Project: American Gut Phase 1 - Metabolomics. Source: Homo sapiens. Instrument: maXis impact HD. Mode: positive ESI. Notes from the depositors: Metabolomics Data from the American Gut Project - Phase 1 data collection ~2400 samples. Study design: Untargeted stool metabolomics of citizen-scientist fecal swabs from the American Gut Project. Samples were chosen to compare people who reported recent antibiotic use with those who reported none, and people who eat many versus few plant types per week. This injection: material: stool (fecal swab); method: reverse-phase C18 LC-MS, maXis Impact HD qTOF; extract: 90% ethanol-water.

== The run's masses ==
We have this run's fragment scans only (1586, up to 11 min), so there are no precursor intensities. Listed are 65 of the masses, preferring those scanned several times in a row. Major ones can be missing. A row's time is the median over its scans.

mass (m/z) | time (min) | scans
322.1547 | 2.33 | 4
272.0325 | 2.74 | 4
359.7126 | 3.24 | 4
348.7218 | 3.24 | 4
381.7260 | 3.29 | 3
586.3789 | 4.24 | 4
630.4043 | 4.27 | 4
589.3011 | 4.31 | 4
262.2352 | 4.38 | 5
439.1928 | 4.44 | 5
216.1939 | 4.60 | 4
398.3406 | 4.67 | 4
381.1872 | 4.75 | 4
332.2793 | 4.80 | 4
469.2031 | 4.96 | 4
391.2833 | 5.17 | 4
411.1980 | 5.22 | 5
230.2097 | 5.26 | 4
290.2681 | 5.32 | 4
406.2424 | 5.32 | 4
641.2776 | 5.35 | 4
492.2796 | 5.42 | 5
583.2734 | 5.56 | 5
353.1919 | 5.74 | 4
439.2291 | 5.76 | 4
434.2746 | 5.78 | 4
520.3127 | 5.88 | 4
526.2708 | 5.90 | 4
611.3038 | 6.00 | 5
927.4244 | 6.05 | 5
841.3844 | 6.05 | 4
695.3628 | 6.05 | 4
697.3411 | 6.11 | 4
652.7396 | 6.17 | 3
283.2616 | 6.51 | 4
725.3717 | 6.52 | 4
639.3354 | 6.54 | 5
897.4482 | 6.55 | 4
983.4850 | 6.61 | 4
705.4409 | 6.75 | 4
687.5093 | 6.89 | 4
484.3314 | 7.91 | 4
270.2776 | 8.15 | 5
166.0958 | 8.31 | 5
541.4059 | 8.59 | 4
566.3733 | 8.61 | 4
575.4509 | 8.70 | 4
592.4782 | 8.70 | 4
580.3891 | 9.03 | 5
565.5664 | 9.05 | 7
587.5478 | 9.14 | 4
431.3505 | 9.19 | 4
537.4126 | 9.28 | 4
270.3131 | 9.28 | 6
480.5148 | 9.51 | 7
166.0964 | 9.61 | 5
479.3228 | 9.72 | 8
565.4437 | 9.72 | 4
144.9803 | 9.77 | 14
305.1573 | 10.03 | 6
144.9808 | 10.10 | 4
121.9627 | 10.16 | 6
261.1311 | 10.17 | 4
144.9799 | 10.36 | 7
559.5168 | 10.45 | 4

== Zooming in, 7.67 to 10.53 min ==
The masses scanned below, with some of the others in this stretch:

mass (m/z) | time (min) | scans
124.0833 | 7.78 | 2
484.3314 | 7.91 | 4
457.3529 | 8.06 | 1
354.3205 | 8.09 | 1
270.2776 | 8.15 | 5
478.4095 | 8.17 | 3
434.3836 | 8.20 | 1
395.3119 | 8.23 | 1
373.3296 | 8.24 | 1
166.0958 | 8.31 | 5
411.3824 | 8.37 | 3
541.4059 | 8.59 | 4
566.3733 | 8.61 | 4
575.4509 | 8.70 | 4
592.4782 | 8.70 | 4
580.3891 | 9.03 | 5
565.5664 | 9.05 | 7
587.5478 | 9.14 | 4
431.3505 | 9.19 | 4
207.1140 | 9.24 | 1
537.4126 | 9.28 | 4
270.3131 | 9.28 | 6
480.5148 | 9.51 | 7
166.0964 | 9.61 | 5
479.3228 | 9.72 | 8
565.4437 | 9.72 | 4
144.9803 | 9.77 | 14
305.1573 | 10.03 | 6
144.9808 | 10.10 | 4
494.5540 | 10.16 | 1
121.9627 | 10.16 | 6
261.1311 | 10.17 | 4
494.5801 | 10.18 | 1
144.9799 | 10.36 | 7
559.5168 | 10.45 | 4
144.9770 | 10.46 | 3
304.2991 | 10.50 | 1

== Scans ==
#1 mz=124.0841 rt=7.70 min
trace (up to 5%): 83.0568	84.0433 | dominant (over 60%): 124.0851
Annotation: Tentative composition C4H11N3Na+. A better scan would help confirm this.

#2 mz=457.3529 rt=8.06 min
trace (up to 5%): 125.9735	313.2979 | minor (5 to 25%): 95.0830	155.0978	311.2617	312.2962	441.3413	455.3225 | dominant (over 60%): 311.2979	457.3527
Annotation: Tentative composition C26H49O6+. A better scan would help confirm this. Much of the strong signal is not assigned to this ion.

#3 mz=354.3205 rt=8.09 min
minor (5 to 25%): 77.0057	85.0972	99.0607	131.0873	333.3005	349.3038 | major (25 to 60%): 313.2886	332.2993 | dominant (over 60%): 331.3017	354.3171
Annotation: No annotation.

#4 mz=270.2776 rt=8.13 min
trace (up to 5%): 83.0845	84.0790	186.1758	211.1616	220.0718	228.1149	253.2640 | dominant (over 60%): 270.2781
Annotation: Ion formula C17H36NO+; adduct and structure open. A better scan would help confirm this.

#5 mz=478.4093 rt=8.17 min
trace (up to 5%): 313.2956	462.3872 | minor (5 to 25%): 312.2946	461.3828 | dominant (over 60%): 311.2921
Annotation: Ion formula C26H56NO6+; adduct and structure open. Much of the strong signal is not assigned to this ion.

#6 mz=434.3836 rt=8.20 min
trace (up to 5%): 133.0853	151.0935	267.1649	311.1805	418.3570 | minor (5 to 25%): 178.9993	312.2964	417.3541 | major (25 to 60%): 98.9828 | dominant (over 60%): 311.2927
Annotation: Ion formula C24H52NO5+; adduct and structure open. Much of the strong signal is not assigned to this ion.

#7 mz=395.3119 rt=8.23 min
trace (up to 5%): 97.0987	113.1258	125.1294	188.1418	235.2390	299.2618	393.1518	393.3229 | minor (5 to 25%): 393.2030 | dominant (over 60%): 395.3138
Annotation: Tentative composition C22H44NaO4+. This ion alone may not settle the call.

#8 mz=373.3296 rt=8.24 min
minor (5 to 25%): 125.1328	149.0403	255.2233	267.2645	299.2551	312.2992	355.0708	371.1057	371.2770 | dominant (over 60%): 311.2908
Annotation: Ion formula C22H45O4+; adduct and structure open. A better scan would help confirm this. Much of the strong signal is not assigned to this ion.

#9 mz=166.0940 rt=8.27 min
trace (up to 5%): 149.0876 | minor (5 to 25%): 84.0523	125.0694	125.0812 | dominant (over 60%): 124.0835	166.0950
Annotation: Mass differences fit C2H2O to 124.0835. By mass alone: 125.0812 C5H9N4+.

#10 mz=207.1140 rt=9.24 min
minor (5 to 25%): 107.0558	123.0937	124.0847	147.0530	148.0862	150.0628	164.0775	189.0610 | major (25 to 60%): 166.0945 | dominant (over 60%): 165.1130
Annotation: Unassigned.

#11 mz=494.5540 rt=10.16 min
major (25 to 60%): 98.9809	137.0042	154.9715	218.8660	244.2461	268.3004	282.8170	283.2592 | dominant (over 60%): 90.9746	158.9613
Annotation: Reads as inorganic or metal-containing ion. (p = 0.65)

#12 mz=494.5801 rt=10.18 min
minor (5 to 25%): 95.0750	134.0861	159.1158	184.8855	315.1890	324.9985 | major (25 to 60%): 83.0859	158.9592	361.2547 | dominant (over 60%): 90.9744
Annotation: By mass alone: 159.1158 C12H15+, 83.0859 C6H11+.

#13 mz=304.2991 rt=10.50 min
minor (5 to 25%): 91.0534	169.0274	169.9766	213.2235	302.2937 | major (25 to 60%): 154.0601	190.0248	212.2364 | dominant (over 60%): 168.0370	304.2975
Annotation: Ion formula C21H38N+; adduct and structure open. Much of the strong signal is not assigned to this ion.

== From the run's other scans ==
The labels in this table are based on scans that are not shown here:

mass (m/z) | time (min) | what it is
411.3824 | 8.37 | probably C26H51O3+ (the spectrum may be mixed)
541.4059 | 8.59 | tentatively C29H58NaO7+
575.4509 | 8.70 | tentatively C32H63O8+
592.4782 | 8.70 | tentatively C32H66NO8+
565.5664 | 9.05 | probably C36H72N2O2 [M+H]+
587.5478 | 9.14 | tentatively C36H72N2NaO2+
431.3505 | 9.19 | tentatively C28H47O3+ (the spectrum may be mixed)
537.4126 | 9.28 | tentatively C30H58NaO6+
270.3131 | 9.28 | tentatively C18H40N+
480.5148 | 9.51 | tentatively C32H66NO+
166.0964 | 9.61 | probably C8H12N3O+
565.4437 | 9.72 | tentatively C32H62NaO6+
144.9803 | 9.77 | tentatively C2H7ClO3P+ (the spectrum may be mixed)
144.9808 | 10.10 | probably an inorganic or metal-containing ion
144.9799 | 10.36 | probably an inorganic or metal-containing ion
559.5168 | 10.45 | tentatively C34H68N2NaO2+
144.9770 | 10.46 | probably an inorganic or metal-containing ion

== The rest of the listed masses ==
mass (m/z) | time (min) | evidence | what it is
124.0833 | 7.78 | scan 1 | tentatively C4H11N3Na+
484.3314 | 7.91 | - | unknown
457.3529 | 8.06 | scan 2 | tentatively C26H49O6+ (the spectrum may be mixed)
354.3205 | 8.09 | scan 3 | unknown
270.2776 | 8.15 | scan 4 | probably C17H36NO+
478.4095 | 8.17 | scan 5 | probably C26H56NO6+ (the spectrum may be mixed)
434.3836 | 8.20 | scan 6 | probably C24H52NO5+ (the spectrum may be mixed)
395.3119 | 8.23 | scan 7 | tentatively C22H44NaO4+
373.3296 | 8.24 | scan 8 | probably C22H45O4+ (the spectrum may be mixed)
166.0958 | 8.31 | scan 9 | unknown
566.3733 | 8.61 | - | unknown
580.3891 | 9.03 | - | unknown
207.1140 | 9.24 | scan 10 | unknown
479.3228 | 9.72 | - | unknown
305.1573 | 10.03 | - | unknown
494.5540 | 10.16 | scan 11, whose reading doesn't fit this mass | unknown
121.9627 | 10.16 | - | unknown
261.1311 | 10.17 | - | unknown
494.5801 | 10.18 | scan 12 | unknown
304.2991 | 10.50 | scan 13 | probably C21H38N+ (the spectrum may be mixed)